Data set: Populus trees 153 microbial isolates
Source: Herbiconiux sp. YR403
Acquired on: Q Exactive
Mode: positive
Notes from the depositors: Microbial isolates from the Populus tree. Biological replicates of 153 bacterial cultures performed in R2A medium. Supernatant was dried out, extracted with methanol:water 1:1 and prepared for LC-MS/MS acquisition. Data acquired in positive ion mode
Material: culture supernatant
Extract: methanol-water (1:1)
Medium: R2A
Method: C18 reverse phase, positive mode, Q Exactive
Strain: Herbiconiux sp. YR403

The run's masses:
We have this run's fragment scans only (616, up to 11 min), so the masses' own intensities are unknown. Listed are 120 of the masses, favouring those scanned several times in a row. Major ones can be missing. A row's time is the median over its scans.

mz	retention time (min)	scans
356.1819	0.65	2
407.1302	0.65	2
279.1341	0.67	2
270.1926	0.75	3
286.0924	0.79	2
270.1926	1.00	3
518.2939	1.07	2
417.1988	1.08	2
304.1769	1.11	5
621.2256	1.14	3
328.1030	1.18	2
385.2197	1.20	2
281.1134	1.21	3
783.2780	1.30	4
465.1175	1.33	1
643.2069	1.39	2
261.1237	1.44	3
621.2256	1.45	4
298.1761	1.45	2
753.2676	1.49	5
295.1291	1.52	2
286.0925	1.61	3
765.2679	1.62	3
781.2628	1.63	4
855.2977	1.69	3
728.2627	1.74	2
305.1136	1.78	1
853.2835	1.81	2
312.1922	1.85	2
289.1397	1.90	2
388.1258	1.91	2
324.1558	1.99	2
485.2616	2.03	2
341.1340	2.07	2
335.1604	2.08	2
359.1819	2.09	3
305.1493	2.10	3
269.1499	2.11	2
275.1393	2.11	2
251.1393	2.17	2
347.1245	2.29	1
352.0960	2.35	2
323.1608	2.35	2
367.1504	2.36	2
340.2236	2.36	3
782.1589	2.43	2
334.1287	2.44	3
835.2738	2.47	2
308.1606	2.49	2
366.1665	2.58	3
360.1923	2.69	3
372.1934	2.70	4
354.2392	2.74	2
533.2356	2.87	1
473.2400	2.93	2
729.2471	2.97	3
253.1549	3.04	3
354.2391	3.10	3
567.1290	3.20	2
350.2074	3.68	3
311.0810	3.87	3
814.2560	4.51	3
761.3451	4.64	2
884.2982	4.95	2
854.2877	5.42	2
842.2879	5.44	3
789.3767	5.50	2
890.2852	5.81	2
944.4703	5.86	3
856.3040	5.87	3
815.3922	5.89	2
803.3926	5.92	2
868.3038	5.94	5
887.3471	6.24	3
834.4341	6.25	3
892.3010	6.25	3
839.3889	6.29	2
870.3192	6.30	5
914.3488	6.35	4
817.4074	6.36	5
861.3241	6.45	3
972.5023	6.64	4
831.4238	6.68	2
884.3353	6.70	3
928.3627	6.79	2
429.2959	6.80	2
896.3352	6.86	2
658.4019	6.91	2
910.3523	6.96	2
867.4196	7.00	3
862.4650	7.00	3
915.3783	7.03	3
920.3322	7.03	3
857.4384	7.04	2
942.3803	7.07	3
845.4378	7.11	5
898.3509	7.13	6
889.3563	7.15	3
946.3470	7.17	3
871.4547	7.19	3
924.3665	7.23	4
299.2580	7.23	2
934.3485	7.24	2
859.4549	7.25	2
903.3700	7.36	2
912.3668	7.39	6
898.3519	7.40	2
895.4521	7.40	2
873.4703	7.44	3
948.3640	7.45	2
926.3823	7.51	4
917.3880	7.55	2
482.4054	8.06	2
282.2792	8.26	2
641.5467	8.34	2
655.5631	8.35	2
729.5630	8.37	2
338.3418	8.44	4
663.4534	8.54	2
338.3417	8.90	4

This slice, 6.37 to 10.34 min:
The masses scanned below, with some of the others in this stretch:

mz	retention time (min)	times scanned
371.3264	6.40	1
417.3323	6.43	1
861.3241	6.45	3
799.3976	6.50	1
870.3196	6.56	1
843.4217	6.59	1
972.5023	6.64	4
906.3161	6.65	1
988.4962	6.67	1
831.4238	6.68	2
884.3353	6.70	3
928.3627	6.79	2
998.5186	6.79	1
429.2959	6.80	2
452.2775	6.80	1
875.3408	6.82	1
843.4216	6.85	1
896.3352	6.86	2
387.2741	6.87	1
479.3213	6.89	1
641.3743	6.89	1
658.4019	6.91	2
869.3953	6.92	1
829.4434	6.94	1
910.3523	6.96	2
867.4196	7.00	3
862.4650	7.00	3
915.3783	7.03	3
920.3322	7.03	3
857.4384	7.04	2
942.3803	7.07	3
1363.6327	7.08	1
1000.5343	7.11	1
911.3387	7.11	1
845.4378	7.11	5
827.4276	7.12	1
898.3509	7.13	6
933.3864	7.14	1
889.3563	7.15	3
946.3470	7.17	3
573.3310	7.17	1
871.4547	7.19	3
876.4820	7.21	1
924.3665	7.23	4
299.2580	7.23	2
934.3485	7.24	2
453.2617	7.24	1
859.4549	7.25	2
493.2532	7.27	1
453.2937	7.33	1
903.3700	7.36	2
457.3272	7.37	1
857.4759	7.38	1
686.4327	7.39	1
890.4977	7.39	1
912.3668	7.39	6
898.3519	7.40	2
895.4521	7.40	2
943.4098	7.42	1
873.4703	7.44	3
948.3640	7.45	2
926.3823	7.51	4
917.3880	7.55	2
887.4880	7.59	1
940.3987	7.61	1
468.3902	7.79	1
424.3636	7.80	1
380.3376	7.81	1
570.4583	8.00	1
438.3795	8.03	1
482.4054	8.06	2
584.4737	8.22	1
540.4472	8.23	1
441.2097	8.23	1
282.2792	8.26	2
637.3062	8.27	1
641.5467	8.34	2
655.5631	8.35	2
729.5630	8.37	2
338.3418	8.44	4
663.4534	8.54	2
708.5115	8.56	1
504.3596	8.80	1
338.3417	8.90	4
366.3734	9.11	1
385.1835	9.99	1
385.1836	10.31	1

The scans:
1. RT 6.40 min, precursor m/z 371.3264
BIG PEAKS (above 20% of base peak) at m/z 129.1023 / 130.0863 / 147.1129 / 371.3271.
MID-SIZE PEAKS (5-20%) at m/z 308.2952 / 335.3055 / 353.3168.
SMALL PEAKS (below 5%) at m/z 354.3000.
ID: The ion is C21H43N2O3+. Likely class: Carboxylic acids and derivatives.
Annotated peaks: 129.1023: C6H13N2O+; 130.0863: C6H12NO2+; 147.1129: C6H15N2O2+; 308.2952: C20H38NO+ (loss of CH5NO2); 335.3055: C21H39N2O+ (loss of 2 H2O); 353.3168: C21H41N2O2+ (loss of H2O); 354.3000: C21H40NO3+ (loss of NH3); 371.3271: precursor

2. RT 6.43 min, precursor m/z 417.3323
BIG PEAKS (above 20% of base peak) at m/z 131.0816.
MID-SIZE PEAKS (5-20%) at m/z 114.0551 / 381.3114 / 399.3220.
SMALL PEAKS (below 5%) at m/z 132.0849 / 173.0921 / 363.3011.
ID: C22H45N2O5+; most likely C22H44N2O5 as [M+H]+. No structure assigned. Likely class: Carboxylic acids and derivatives.
Annotated peaks: 114.0551: C5H8NO2+; 131.0816: C5H11N2O2+; 381.3114: C22H41N2O3+ (loss of 2 H2O); 399.3220: C22H43N2O4+ (loss of H2O)

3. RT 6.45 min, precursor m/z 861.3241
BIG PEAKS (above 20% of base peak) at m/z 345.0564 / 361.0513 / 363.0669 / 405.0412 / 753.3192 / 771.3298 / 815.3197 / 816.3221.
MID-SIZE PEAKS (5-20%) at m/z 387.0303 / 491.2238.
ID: Mass differences fit CH2O2 to 815.3197.

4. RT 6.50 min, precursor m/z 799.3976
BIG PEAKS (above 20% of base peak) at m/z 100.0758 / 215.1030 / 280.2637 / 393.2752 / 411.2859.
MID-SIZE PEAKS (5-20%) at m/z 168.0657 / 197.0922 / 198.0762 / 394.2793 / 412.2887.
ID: Fragments with one fitting formula: 168.0657 C8H10NO3+, 100.0758 C5H10NO+.

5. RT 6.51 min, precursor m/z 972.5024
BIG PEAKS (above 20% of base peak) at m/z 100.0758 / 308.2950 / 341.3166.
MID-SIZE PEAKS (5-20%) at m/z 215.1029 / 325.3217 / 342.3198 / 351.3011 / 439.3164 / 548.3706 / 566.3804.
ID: Fragments with one fitting formula: 100.0758 C5H10NO+.

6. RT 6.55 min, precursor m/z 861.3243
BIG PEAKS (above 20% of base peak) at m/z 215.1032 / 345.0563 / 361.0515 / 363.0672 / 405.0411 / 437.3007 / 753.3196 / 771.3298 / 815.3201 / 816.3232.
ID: Mass differences fit CH2O2 to 815.3201.

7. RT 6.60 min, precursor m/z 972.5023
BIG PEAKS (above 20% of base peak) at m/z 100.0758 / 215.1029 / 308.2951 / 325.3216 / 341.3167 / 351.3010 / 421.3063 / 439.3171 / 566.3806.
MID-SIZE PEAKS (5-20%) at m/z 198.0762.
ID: Fragments with one fitting formula: 100.0758 C5H10NO+.

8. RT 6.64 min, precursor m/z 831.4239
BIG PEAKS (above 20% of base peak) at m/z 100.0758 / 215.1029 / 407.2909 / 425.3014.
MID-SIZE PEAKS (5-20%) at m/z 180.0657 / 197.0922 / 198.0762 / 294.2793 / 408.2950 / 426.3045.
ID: Fragments with one fitting formula: 100.0758 C5H10NO+.

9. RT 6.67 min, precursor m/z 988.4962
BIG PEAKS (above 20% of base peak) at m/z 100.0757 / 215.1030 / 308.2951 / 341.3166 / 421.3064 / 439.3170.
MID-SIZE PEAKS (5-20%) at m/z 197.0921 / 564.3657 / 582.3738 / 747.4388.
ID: Fragments with one fitting formula: 100.0757 C5H10NO+.

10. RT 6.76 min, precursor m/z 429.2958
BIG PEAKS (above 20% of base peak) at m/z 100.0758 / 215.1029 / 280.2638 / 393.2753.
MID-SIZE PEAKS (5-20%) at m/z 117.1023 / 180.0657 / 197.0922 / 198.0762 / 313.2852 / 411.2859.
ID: C22H41N2O6+; most likely C22H40N2O6 as [M+H]+. No structure assigned.
Annotated peaks: 100.0758: C5H10NO+; 117.1023: C5H13N2O+; 180.0657: C9H10NO3+; 197.0922: C9H13N2O3+; 198.0762: C9H12NO4+; 215.1029: C9H15N2O4+; 280.2638: C18H34NO+; 313.2852: C18H37N2O2+; 393.2753: C22H37N2O4+ (loss of 2 H2O); 411.2859: C22H39N2O5+ (loss of H2O)

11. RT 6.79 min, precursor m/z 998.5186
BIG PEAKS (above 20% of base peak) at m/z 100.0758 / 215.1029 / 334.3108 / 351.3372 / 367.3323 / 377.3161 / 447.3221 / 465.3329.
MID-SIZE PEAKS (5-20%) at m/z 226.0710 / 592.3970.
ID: Fragments with one fitting formula: 100.0758 C5H10NO+.

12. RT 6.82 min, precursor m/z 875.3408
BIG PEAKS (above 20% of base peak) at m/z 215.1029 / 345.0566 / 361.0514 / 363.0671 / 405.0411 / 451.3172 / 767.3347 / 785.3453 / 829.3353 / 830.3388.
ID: Mass differences fit CH2O2 to 829.3353.

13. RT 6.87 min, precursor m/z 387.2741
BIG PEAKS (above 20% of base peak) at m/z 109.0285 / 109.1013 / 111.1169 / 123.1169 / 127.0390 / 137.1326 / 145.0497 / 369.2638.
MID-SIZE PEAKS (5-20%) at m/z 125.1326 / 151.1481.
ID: Ion formula probably C21H39O6+.
Annotated peaks: 109.0285: C6H5O2+; 109.1013: C8H13+; 111.1169: C8H15+; 123.1169: C9H15+; 125.1326: C9H17+; 127.0390: C6H7O3+; 137.1326: C10H17+; 145.0497: C6H9O4+; 151.1481: C11H19+; 369.2638: C21H37O5+ (loss of H2O)

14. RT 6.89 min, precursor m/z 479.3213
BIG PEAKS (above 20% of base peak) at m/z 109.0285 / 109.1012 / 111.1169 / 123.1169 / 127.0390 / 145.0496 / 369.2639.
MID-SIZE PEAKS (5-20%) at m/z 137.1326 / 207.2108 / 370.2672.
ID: C24H47O9+; most likely C24H46O9 as [M+H]+. No structure assigned.
Annotated peaks: 109.0285: C6H5O2+; 109.1012: C8H13+; 111.1169: C8H15+; 123.1169: C9H15+; 127.0390: C6H7O3+; 137.1326: C10H17+; 145.0496: C6H9O4+; 207.2108: C15H27+; 369.2639: C21H37O5+

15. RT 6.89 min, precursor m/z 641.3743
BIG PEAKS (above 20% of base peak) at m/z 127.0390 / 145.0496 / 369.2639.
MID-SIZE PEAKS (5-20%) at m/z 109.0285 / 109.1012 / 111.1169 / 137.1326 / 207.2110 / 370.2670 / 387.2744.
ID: C30H57O14+; most likely C30H56O14 as [M+H]+. No structure assigned.
Annotated peaks: 109.0285: C6H5O2+; 109.1012: C8H13+; 111.1169: C8H15+; 127.0390: C6H7O3+; 137.1326: C10H17+; 145.0496: C6H9O4+; 207.2110: C15H27+; 369.2639: C21H37O5+; 387.2744: C21H39O6+

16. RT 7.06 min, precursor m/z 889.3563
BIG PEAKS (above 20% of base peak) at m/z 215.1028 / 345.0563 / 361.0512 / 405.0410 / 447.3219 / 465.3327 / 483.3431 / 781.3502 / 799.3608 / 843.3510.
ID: Mass differences fit CH2O2 to 843.3510.

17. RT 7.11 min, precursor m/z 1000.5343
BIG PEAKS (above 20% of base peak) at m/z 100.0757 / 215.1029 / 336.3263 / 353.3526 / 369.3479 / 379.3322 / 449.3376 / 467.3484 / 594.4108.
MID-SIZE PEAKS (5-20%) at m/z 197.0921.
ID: Fragments with one fitting formula: 100.0757 C5H10NO+.

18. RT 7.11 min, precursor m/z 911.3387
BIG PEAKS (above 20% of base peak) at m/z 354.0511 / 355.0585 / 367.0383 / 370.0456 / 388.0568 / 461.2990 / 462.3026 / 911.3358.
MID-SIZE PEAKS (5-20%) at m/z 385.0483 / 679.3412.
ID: Not annotated.

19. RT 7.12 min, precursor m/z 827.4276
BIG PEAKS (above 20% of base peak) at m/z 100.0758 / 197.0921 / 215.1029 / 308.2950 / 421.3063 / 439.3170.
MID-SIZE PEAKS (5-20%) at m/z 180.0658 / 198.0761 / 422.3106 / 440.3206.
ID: Fragments with one fitting formula: 100.0758 C5H10NO+.

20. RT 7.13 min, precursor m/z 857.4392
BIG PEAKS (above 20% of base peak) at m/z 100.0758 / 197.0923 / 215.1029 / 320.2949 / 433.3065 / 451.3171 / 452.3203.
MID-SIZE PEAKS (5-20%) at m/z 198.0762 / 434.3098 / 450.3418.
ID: Fragments with one fitting formula: 100.0758 C5H10NO+.

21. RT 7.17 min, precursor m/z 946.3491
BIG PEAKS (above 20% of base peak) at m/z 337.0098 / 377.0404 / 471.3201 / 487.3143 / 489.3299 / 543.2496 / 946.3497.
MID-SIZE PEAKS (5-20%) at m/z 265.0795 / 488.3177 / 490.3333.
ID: Not annotated.

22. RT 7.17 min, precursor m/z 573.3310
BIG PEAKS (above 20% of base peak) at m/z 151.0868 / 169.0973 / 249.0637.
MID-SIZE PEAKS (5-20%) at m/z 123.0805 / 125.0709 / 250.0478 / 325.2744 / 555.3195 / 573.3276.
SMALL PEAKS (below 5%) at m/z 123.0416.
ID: Mass differences fit H2O to 555.3195. Fragments with one fitting formula: 169.0973 C8H13N2O2+, 151.0868 C8H11N2O+, 125.0709 C6H9N2O+, 123.0805 C8H11O+.

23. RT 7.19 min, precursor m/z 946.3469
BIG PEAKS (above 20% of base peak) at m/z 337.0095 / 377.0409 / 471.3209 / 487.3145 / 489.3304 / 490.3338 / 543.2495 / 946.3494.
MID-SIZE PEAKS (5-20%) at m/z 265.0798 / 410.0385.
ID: Not annotated.

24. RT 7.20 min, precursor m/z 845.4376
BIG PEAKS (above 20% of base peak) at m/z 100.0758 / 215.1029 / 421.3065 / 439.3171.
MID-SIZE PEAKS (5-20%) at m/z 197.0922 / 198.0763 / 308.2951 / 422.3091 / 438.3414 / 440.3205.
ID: Fragments with one fitting formula: 100.0758 C5H10NO+.

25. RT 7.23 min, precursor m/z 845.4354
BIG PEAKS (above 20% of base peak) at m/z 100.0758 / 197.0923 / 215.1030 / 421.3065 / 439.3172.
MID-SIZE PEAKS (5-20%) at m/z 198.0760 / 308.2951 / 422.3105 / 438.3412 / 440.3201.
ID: Fragments with one fitting formula: 100.0758 C5H10NO+.

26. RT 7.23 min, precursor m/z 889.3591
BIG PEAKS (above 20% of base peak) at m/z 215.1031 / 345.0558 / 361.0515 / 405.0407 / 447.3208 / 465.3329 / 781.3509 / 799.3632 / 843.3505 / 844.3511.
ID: Not annotated.

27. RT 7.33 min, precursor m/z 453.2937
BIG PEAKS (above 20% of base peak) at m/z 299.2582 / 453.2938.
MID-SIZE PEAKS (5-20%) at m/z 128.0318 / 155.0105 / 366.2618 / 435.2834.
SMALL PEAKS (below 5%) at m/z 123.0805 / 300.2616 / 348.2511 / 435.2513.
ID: Ion formula probably C22H42N2NaO6+. Likely class: Carboxylic acids and derivatives.
Annotated peaks: 123.0805: C8H11O+; 128.0318: C3H7NNaO3+; 299.2582: C18H35O3+; 348.2511: C19H35NNaO3+; 366.2618: C19H37NNaO4+ (loss of C3H5NO2); 435.2834: C22H40N2NaO5+ (loss of H2O); 453.2938: precursor

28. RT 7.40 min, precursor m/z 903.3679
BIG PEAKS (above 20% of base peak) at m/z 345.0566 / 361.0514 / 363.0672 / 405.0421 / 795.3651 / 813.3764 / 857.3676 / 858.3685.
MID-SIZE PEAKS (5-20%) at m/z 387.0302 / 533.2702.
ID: Ion formula probably C54H56NaO11+.
Annotated peaks: 405.0421: C16H14NaO11+; 533.2702: C36H37O4+; 795.3651: C52H52NaO6+; 857.3676: C53H54NaO9+ (loss of CH2O2)

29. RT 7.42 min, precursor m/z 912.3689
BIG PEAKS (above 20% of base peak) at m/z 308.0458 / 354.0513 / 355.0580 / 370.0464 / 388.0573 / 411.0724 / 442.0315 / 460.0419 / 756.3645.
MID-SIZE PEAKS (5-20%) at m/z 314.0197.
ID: Unassigned.

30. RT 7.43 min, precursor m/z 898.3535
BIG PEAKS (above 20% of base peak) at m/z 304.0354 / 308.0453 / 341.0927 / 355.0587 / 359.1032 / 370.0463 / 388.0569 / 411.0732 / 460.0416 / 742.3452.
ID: No annotation.

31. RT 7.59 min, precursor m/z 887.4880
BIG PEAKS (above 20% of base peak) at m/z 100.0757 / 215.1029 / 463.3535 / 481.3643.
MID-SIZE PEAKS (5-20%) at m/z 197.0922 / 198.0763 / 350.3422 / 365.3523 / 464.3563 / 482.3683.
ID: Fragments with one fitting formula: 100.0757 C5H10NO+.

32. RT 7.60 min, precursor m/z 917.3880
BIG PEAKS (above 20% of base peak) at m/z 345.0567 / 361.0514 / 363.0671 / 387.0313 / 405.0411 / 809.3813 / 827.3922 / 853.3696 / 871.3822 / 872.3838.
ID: Mass differences fit CH2O2 to 871.3822.

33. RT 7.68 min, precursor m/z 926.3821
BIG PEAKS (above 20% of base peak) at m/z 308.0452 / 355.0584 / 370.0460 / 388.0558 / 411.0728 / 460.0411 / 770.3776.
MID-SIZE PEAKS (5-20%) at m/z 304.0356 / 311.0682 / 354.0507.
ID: No annotation.

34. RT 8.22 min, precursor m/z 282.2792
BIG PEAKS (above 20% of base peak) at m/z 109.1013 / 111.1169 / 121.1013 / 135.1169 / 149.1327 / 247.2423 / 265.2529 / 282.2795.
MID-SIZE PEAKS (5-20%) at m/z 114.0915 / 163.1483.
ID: Tentatively the lipid FA 18:1 amide (C18H35NO, [M+H]+).
Annotated peaks: 109.1013: C8H13+; 111.1169: C8H15+; 114.0915: C6H12NO+; 121.1013: C9H13+; 135.1169: C10H15+; 149.1327: C11H17+; 247.2423: C18H31+ (loss of H2O + NH3); 265.2529: C18H33O+ (loss of NH3); 282.2795: precursor

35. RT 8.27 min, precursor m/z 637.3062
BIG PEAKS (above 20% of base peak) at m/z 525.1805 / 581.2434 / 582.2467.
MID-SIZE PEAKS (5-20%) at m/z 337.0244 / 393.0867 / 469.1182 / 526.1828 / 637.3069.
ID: Mass differences fit C4H8 to 581.2434. Tentative formulas, best first: C27H50NaO15+ 0.24.

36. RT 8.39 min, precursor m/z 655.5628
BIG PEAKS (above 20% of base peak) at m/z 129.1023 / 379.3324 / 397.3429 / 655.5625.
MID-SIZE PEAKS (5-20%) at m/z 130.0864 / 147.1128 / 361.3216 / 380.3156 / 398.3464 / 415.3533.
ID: Tentative formulas, best first: C38H75N2O6+ 0.72. Under C38H75N2O6+: fragments: 415.3533 C23H47N2O4+, 397.3429 C23H45N2O3+, 380.3156 C23H42NO3+, 379.3324 C23H43N2O2+, 147.1128 C6H15N2O2+, 130.0864 C6H12NO2+, 129.1023 C6H13N2O+.

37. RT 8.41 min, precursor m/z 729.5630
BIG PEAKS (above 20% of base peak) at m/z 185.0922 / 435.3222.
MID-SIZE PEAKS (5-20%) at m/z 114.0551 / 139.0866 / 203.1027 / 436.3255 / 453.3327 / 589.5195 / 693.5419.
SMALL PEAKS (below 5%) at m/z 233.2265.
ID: Fragments with one fitting formula: 139.0866 C7H11N2O+, 114.0551 C5H8NO2+.

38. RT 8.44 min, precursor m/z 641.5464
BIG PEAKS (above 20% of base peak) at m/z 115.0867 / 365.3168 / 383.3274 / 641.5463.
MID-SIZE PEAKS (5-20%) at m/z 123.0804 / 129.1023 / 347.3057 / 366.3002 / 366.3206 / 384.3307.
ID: C37H73N2O6+; most likely C37H72N2O6 as [M+H]+. No structure assigned. Likely class: Carboxylic acids and derivatives.
Candidates for C37H72N2O6 [M+H]+, with the chance of each: CC(C)CCCCCCCCCCCC(CC(=O)NC(CCCN)C(=O)O)OC(=O)CC(O)CCCCCCCCCC(C)C (in silico) (12%); CC(C)CCCCCCCCCCCC(O)CC(=O)NC(CCCN)C(=O)OC(CCCCCCCCCC(C)C)CC(=O)O (in silico) (4%); none of these (84%)
Annotated peaks: 115.0867: C5H11N2O+; 123.0804: C8H11O+; 129.1023: C6H13N2O+; 347.3057: C22H39N2O+; 365.3168: C22H41N2O2+; 366.3002: C22H40NO3+; 383.3274: C22H43N2O3+; 641.5463: precursor

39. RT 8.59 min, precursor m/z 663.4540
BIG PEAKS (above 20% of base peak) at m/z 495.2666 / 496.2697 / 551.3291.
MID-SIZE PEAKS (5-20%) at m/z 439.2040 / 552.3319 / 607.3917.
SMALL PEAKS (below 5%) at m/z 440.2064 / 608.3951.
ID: [M+H]+ of C42H63O4P, probably Tris(2,4-di-tert-butylphenyl)phosphate, CC(C)(C)c1ccc(OP(=O)(Oc2ccc(C(C)(C)C)cc2C(C)(C)C)Oc2ccc(C(C)(C)C)cc2C(C)(C)C)c(C(C)(C)C)c1. Likely class: Organic phosphoric acids and derivatives.
Candidates for C42H63O4P [M+H]+, with the chance of each: Tris(2,4-di-tert-butylphenyl)phosphate, CC(C)(C)c1ccc(OP(=O)(Oc2ccc(C(C)(C)C)cc2C(C)(C)C)Oc2ccc(C(C)(C)C)cc2C(C)(C)C)c(C(C)(C)C)c1 (83%); none of these (17%)
Annotated peaks: 439.2040: C26H32O4P+; 495.2666: C30H40O4P+; 551.3291: C34H48O4P+; 607.3917: C38H56O4P+ (loss of C4H8)

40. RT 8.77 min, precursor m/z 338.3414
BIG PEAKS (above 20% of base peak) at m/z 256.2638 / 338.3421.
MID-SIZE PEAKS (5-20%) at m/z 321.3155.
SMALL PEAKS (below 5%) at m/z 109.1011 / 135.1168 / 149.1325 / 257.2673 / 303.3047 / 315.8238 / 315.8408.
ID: C22H44NO+; most likely C22H43NO as [M+H]+. No structure assigned.
Annotated peaks: 109.1011: C8H13+; 135.1168: C10H15+; 149.1325: C11H17+; 256.2638: C16H34NO+ (loss of C6H10); 303.3047: C22H39+ (loss of H2O + NH3); 321.3155: C22H41O+ (loss of NH3); 338.3421: precursor

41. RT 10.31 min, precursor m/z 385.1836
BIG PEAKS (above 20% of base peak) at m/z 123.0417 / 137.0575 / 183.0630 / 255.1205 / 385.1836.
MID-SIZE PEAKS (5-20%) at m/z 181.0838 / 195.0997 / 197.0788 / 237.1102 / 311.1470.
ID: Ion formula probably C17H30NaO8+.
Annotated peaks: 123.0417: C5H8NaO2+; 137.0575: C6H10NaO2+; 181.0838: C8H14NaO3+; 183.0630: C7H12NaO4+; 195.0997: C9H16NaO3+; 197.0788: C8H14NaO4+; 237.1102: C11H18NaO4+; 255.1205: C11H20NaO5+; 311.1470: C14H24NaO6+ (loss of C3H6O2); 385.1836: precursor

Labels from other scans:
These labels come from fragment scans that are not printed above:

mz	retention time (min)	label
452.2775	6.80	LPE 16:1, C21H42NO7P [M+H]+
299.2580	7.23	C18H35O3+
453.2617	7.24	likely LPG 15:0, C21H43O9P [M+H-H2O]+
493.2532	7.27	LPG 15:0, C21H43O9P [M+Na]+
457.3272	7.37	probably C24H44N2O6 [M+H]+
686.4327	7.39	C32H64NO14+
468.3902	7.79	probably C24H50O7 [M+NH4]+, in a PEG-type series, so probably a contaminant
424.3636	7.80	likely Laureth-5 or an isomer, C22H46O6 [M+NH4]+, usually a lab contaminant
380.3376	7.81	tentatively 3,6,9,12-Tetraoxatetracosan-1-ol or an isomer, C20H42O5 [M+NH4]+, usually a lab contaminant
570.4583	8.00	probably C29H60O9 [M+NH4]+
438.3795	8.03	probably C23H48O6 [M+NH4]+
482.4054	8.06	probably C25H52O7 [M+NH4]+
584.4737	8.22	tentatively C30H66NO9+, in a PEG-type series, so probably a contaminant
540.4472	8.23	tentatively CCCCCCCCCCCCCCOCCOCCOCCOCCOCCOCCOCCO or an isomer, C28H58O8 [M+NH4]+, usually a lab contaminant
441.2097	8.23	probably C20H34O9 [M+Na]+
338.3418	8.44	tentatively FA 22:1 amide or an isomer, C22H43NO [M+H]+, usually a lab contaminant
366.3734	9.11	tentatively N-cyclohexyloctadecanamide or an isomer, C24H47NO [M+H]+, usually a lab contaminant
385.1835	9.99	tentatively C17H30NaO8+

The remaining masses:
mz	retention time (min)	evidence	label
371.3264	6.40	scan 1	C21H43N2O3+
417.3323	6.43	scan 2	probably C22H44N2O5 [M+H]+
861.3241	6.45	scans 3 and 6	not assigned
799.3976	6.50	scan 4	not assigned
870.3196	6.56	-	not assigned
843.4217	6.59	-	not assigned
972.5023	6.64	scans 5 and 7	not assigned
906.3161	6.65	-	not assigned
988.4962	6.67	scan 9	not assigned
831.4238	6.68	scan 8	not assigned
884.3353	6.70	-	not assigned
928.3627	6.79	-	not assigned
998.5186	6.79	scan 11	not assigned
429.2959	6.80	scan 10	probably C22H40N2O6 [M+H]+
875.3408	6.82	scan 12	not assigned
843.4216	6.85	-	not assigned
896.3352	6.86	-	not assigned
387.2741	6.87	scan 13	tentatively C21H39O6+
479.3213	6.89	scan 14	probably C24H46O9 [M+H]+
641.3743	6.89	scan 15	probably C30H56O14 [M+H]+
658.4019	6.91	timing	probably [M+NH4]+ of the molecule that gives 641.3743 (C30H56O14)
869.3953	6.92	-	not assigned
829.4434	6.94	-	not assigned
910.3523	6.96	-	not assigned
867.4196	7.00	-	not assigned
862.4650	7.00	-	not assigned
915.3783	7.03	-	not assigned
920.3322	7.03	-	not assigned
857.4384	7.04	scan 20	not assigned
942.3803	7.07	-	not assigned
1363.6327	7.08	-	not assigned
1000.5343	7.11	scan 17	not assigned
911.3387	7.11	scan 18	not assigned
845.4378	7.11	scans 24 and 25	not assigned
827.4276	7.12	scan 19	not assigned
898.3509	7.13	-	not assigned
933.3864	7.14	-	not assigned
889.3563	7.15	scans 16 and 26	not assigned
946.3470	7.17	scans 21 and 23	not assigned
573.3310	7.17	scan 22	not assigned
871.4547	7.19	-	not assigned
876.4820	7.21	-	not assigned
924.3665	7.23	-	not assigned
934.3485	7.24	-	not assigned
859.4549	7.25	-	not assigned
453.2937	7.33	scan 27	tentatively C22H42N2NaO6+
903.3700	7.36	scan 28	tentatively C54H56NaO11+
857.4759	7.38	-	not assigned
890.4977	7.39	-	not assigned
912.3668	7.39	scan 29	not assigned
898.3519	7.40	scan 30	not assigned
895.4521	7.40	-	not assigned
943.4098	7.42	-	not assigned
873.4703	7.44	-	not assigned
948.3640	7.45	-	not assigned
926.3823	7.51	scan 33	not assigned
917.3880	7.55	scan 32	not assigned
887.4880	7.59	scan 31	not assigned
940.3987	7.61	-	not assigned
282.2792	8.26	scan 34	tentatively FA 18:1 amide, C18H35NO [M+H]+, usually a lab contaminant
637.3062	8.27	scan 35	not assigned
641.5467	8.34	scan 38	probably C37H72N2O6 [M+H]+
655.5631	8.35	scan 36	not assigned
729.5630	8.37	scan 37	not assigned
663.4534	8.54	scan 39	likely Tris(2,4-di-tert-butylphenyl)phosphate, C42H63O4P [M+H]+, usually a lab contaminant
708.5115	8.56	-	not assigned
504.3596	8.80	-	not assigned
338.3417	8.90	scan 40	probably C22H43NO [M+H]+
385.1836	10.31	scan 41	tentatively C17H30NaO8+

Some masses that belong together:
- At 6.89 min, 2 masses probably come from one molecule, C30H56O14: 641.3743 [M+H]+ and 658.4019 [M+NH4]+.